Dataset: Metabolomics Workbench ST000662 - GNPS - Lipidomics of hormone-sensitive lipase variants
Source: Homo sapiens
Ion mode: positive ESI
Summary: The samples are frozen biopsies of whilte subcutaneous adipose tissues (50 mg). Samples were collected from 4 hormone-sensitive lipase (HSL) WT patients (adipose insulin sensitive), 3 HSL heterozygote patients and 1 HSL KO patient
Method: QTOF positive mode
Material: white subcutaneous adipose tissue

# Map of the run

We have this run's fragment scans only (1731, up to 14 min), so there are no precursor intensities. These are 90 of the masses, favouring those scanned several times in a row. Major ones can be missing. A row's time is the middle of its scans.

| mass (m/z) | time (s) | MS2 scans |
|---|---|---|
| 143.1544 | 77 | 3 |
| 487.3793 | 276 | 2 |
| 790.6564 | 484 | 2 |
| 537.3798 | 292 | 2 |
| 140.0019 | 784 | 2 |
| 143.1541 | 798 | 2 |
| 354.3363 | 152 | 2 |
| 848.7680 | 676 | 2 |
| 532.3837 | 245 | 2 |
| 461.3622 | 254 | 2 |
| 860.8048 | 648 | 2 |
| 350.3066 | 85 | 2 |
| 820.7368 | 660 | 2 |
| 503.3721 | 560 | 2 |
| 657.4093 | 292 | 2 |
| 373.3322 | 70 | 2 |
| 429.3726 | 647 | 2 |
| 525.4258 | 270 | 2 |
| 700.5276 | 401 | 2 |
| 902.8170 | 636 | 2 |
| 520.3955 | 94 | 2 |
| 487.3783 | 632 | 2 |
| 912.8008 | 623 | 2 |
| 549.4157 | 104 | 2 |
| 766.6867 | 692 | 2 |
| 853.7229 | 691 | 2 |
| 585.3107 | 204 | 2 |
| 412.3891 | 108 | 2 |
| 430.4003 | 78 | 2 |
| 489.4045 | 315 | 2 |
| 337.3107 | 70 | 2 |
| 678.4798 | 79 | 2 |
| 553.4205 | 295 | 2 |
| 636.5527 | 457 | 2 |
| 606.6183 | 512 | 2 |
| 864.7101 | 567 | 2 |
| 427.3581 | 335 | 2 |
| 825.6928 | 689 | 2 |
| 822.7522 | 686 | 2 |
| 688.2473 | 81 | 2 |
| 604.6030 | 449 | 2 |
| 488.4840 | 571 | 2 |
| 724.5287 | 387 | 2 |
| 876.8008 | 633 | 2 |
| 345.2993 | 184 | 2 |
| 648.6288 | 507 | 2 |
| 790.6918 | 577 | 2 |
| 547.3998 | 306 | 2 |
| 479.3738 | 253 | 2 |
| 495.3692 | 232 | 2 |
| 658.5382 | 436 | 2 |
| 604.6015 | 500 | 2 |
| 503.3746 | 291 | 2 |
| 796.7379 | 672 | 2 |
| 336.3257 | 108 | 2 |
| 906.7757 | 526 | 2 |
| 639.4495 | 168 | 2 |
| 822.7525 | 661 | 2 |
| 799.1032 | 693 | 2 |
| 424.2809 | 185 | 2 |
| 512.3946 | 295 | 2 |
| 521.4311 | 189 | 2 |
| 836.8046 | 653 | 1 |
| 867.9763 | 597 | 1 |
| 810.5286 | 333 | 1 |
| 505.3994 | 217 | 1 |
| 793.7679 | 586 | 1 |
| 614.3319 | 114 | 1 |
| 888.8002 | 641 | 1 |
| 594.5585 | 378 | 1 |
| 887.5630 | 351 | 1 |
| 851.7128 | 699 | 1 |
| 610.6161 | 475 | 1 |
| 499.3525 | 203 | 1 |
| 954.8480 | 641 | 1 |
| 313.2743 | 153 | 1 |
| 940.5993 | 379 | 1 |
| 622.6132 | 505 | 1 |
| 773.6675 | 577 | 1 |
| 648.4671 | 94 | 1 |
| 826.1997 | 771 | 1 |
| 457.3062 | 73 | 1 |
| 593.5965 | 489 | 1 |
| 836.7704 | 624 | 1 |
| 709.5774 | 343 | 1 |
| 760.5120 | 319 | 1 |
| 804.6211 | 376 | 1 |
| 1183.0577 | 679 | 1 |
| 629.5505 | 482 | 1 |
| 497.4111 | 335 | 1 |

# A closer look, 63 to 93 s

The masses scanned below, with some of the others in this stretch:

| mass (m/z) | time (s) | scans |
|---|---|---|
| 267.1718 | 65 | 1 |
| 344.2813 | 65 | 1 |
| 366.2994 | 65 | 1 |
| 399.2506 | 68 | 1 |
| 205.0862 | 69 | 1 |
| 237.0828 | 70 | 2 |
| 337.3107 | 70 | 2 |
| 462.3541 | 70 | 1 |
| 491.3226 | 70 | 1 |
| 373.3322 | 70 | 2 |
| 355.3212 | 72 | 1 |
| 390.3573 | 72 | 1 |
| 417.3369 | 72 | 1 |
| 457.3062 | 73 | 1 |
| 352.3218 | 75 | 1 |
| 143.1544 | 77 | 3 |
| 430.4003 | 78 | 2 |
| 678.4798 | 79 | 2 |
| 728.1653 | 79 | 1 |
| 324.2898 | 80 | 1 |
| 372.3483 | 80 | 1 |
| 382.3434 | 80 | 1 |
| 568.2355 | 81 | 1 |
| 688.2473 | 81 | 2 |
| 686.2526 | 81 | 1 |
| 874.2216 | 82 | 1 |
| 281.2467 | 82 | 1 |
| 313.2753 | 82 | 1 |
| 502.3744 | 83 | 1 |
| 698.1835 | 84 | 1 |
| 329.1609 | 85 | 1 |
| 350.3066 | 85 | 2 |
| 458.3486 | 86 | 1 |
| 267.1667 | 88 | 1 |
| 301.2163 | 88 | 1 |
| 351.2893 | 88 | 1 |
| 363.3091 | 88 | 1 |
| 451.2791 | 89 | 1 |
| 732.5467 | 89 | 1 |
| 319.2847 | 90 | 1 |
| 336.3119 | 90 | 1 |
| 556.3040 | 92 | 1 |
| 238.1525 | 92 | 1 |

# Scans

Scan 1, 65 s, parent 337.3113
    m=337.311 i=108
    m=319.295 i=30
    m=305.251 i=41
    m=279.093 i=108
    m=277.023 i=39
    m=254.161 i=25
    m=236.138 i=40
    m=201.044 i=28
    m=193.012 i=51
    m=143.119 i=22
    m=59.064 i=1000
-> Ion formula probably C22H41O2+. A better scan would help confirm this. Some main peaks are unassigned, so the spectrum may be mixed.

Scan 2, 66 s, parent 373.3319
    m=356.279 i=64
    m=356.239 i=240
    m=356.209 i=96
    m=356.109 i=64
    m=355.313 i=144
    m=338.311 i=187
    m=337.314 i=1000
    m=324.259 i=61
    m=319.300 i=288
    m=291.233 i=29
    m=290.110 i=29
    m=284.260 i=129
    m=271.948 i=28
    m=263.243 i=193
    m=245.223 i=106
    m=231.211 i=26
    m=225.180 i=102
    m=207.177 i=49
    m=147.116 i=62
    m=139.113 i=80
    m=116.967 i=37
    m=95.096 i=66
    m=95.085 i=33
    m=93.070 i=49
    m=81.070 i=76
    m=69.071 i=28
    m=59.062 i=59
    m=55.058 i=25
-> Ion formula probably C22H45O4+. A better scan would help confirm this.

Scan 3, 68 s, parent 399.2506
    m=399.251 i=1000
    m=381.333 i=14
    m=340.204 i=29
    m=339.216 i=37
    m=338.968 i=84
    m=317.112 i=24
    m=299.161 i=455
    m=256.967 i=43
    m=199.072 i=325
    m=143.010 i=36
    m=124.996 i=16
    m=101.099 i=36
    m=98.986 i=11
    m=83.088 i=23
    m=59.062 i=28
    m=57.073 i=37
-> Tri(butoxyethyl)phosphate, CCCCOCCOP(=O)(OCCOCCCC)OCCOCCCC; C18H39O7P, [M+H]+. No standard was run. Class: Organic phosphoric acids and derivatives.
Chance of each structure for C18H39O7P [M+H]+: Tri(butoxyethyl)phosphate, CCCCOCCOP(=O)(OCCOCCCC)OCCOCCCC: 94% | none of these: 6%
Fragment ions: 143.010: C2H8O5P+ | 299.161: C12H28O6P+ (*OP(=O)(OCCOCCCC)OCCOCCCC) | 399.251: C18H40O7P+ (precursor)

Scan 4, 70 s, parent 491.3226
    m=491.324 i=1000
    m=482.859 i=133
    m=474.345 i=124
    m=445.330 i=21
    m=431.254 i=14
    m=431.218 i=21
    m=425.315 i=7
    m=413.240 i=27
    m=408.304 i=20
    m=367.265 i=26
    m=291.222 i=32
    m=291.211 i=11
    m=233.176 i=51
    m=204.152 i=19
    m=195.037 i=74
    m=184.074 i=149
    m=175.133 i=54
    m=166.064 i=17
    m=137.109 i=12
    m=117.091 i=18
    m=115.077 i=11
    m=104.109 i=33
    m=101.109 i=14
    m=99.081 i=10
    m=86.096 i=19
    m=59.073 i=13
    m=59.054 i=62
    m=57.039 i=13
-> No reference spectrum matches. Formula: undetermined. Small ions: 99.081 C6H11O+, 86.096 C5H12N+.

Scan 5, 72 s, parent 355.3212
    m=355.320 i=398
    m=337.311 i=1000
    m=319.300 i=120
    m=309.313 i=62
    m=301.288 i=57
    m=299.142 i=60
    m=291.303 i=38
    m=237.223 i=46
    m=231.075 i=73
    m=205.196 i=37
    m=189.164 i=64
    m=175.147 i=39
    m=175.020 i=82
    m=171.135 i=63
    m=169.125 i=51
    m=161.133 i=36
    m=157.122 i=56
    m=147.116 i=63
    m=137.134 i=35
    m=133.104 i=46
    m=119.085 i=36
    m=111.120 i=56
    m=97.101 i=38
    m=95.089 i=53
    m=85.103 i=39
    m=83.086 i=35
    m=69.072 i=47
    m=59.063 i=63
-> Composition C22H43O3+; not identified further.
Fragment ions: 157.122: C9H17O2+ (C13H26O lost) | 189.164: C14H21+ | 237.223: C16H29O+ (C6H14O2 lost) | 301.288: C22H37+ (3 H2O lost) | 319.300: C22H39O+ (2 H2O lost) | 337.311: C22H41O2+ (H2O lost) | 355.320: C22H43O3+ (precursor)

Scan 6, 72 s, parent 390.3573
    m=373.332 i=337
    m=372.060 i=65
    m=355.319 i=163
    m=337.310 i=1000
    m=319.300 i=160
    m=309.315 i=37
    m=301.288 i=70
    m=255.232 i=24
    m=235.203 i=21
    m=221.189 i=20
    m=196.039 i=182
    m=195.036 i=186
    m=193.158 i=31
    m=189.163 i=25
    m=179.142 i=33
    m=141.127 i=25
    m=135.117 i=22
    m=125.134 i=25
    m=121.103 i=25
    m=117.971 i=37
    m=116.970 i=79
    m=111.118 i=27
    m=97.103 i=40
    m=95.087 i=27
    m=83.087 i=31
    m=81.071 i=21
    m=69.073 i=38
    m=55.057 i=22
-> Composition C22H48NO4+; not identified further.
Chance of each structure for C22H44O4 [M+NH4]+: 13,14-dihydroxy-docosanoic acid, CCCCCCCCC(O)C(O)CCCCCCCCCCCC(=O)O: 23% | 3,22-dihydroxybehenic acid, O=C(O)CC(O)CCCCCCCCCCCCCCCCCCCO: 5% | 9,10-dihydroxydocosanoic acid, CCCCCCCCCCCCC(O)C(O)CCCCCCCC(=O)O: 5% | 3,5-dihydroxydocosanoic acid, CCCCCCCCCCCCCCCCCC(O)CC(O)CC(=O)O: 4% | none of these: 63%
Fragment ions: 301.288: C22H37+ | 319.300: C22H39O+ | 337.310: C22H41O2+ (2 H2O + NH3 lost) | 355.319: C22H43O3+ (H2O + NH3 lost) | 373.332: C22H45O4+ (NH3 lost)

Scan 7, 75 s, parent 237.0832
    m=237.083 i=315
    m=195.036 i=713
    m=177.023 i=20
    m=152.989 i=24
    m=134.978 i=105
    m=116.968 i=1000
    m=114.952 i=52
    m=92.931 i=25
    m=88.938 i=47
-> Likely inorganic or metal-containing ion.

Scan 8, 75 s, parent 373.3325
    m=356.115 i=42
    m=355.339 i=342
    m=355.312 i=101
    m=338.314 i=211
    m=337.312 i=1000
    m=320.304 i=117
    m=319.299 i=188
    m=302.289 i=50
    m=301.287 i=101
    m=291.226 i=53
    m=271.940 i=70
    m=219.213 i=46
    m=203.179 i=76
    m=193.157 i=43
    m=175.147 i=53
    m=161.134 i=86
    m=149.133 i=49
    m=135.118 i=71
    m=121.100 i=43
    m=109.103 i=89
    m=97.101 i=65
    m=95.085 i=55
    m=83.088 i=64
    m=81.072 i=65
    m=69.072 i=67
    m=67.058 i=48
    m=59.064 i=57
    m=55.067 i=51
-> C22H45O4+; most likely C22H44O4 as [M+H]+. No structure assigned.
Chance of each structure for C22H44O4 [M+H]+: 11,14-dihydroxydocosanoic acid, CCCCCCCCC(O)CCC(O)CCCCCCCCCC(=O)O: 27% | 10,13-dihydroxydocosanoic acid, CCCCCCCCCC(O)CCC(O)CCCCCCCCC(=O)O: 15% | 12,15-dihydroxydocosanoic acid, CCCCCCCC(O)CCC(O)CCCCCCCCCCC(=O)O: 9% | 13,14-dihydroxy-docosanoic acid, CCCCCCCCC(O)C(O)CCCCCCCCCCCC(=O)O: 5% | none of these: 44%
Fragment ions: 95.085: C7H11+ | 97.101: C7H13+ | 135.118: C10H15+ | 149.133: C11H17+ | 175.147: C13H19+ | 203.179: C15H23+ | 319.299: C22H39O+ (3 H2O lost) | 337.312: C22H41O2+ (2 H2O lost)

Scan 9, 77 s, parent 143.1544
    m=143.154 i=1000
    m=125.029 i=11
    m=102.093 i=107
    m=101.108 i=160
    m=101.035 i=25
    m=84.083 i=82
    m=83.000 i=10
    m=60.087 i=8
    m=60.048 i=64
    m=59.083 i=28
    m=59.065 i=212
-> Ion formula probably C8H19N2+. The call may need more than this one scan.

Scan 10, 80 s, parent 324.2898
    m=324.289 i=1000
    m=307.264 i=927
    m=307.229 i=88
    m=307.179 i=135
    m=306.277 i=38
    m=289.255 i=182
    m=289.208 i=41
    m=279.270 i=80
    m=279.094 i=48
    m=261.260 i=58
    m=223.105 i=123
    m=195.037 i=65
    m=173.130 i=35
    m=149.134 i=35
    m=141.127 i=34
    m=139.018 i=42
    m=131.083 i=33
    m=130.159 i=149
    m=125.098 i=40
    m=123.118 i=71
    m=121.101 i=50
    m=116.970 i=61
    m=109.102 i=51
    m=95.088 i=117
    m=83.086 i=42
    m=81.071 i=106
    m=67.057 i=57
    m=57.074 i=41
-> Composition C20H38NO2+; not identified further.
Fragment ions: 83.086: C6H11+ | 109.102: C8H13+ | 121.101: C9H13+ | 130.159: C8H20N+ (C12H18O2 lost) | 307.264: C20H35O2+ (NH3 lost) | 324.289: C20H38NO2+ (precursor)

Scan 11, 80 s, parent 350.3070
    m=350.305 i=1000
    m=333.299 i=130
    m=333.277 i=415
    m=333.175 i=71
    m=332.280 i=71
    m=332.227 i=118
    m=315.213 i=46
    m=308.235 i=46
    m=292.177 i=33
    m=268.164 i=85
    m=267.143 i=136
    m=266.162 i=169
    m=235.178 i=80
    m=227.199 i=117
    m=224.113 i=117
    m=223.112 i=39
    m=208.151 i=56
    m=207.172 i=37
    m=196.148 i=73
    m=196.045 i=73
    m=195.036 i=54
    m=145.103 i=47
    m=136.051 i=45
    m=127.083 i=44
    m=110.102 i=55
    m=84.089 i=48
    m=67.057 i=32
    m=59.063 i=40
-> Ion formula probably C22H40NO2+. A better scan would help confirm this.

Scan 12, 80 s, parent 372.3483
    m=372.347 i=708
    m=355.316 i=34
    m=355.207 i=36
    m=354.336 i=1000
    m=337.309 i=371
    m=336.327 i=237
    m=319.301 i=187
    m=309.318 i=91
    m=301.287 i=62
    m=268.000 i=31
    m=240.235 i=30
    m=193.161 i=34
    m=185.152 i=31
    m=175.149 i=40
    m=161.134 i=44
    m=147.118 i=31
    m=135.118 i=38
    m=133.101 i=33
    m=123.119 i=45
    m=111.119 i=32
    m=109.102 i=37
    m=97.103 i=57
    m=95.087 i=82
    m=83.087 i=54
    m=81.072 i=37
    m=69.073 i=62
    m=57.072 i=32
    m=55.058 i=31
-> C22H46NO3+; most likely C22H45NO3 as [M+H]+. No structure assigned.
Fragment ions: 175.149: C13H19+ | 319.301: C22H39O+ (2 H2O + NH3 lost) | 336.327: C22H42NO+ (2 H2O lost) | 337.309: C22H41O2+ (H2O + NH3 lost) | 354.336: C22H44NO2+ (H2O lost) | 372.347: C22H46NO3+ (precursor)

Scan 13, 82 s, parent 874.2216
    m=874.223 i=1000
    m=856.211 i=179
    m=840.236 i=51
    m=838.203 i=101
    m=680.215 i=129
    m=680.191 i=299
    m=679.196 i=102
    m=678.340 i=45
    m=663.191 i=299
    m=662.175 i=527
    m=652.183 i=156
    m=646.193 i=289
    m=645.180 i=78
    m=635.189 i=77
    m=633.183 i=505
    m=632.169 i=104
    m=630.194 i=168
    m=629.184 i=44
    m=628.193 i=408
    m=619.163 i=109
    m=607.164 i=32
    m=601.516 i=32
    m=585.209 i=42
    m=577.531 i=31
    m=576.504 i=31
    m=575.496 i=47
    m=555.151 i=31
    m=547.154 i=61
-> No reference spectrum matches. Formula: undetermined. Losses from the precursor: H2O to 856.211, 2 H2O to 838.203.

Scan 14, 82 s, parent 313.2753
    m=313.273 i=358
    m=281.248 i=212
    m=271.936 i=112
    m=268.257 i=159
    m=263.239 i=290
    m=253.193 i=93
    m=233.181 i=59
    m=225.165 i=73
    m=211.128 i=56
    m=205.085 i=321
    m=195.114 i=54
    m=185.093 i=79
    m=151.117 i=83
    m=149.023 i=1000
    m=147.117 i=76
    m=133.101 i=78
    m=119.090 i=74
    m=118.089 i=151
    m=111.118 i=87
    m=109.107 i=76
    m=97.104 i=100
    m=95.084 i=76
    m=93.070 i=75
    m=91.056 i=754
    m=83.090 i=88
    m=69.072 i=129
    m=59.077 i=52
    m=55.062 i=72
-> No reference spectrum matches. Formula: undetermined. Losses from the precursor: CH4O to 281.248. Small ions: 111.118 C8H15+, 93.070 C7H9+.

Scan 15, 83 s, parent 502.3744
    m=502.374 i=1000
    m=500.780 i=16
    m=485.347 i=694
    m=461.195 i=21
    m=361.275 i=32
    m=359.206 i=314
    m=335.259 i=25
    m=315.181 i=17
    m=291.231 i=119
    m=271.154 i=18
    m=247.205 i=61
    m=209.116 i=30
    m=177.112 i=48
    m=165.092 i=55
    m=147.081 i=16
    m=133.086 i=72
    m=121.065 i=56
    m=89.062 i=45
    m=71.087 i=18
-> C27H52NO7+; most likely C27H48O7 as [M+NH4]+. No structure assigned. Class: Benzene and substituted derivatives.
Chance of each structure for C27H48O7 [M+NH4]+: CCCCCCC(C)(C)c1ccc(OCCOCCOCCOCCOCCOCCO)cc1: 13% | CCCCCCCCCc1ccc(OCCOCCOCCOCCOCCOCCO)cc1: 12% | none of these: 75%
Fragment ions: 121.065: C8H9O+ | 165.092: C10H13O2+ | 209.116: C12H17O3+ | 247.205: C17H27O+ | 359.206: C18H31O7+ (C9H21N lost) | 485.347: C27H49O7+ (NH3 lost) | 502.374: C27H52NO7+ (precursor)

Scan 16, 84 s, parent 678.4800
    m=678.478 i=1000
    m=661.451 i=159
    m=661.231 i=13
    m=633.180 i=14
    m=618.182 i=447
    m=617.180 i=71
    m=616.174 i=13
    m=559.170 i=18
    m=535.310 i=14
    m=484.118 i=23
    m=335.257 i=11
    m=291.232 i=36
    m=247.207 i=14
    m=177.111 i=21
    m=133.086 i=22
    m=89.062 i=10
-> Ion formula probably C35H68NO11+.

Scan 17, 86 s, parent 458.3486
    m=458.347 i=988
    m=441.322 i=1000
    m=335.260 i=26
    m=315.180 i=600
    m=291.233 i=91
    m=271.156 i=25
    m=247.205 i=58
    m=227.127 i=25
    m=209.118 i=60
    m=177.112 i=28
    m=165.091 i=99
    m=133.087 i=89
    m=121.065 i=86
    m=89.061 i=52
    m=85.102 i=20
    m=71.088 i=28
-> C25H48NO6+; most likely C25H44O6 as [M+NH4]+. No structure assigned. Class: Benzene and substituted derivatives.
Chance of each structure for C25H44O6 [M+NH4]+: CCCCCCC(C)(C)c1ccc(OCCOCCOCCOCCOCCO)cc1: 50% | CCCCCCCCCc1ccc(OCCOCCOCCOCCOCCO)cc1: 6% | CCC(C)CCC(CC)c1ccc(OCCOCCOCCOCCOCCO)cc1: 4% | CCCCCC(C)(CC)c1ccc(OCCOCCOCCOCCOCCO)cc1: 4% | none of these: 36%
Fragment ions: 121.065: C8H9O+ | 165.091: C10H13O2+ | 209.118: C12H17O3+ | 247.205: C17H27O+ | 315.180: C16H27O6+ (C9H21N lost) | 441.322: C25H45O6+ (NH3 lost) | 458.347: C25H48NO6+ (precursor)

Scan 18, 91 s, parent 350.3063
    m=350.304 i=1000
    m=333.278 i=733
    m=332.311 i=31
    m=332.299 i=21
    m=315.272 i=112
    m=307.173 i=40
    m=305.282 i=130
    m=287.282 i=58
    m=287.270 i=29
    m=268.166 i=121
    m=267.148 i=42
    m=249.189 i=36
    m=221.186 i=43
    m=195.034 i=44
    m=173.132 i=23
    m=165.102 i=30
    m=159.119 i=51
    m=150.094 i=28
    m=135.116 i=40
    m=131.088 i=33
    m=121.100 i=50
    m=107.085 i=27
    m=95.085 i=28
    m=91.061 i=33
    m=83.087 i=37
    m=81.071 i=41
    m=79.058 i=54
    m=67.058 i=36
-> Composition C22H40NO2+; not identified further.
Fragment ions: 135.116: C10H15+ | 333.278: C22H37O2+ (NH3 lost) | 350.304: C22H40NO2+ (precursor)

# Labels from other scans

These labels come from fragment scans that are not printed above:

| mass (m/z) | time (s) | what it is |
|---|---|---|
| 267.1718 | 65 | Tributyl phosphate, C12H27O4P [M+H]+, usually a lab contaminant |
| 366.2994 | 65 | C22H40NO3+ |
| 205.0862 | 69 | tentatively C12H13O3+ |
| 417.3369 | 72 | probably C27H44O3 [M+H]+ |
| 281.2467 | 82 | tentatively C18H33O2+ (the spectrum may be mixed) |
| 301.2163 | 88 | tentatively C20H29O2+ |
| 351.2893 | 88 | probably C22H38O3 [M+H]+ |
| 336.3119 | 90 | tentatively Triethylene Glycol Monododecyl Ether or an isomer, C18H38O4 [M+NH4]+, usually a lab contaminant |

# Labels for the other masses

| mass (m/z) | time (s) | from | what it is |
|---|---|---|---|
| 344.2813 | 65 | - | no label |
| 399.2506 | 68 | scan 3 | Tri(butoxyethyl)phosphate, C18H39O7P [M+H]+, usually a lab contaminant |
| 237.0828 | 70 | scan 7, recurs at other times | probably an inorganic or metal-containing ion (perhaps background, or a peak's tail) |
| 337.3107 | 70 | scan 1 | tentatively C22H41O2+ (the spectrum may be mixed) |
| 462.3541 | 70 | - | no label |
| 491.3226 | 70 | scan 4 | no label |
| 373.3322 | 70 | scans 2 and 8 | probably C22H44O4 [M+H]+ |
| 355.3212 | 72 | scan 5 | C22H43O3+ |
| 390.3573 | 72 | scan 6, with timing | probably [M+NH4]+ of the molecule that gives 373.3322 (C22H44O4) |
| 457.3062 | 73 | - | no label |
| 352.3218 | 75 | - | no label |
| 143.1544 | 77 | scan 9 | tentatively C8H19N2+ |
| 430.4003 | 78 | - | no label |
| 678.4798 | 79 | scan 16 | tentatively C35H68NO11+ |
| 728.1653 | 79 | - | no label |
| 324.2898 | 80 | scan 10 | C20H38NO2+ |
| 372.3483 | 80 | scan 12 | probably C22H45NO3 [M+H]+ |
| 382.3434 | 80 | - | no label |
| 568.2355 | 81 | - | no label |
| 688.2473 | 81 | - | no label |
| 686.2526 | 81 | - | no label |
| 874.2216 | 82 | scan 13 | no label |
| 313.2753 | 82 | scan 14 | no label |
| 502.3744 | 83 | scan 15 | probably C27H48O7 [M+NH4]+ |
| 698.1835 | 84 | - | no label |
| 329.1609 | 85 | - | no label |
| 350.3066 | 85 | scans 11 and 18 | tentatively C22H40NO2+ |
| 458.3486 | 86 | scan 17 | probably C25H44O6 [M+NH4]+ |
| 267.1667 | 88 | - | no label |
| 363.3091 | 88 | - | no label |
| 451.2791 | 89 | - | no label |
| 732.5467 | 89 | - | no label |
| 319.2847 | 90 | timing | probably [M+H]+ of the molecule that gives 336.3119 (tentatively Triethylene Glycol Monododecyl Ether or an isomer), usually a lab contaminant |
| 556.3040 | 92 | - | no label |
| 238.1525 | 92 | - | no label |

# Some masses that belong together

- At 70 s, 2 masses probably come from one molecule, C22H44O4: 373.3322 [M+H]+ and 390.3573 [M+NH4]+.
- At 90 s, 2 masses probably come from one molecule, tentatively Triethylene Glycol Monododecyl Ether or an isomer (C18H38O4), usually a lab contaminant: 336.3119 [M+NH4]+ and 319.2847 [M+H]+.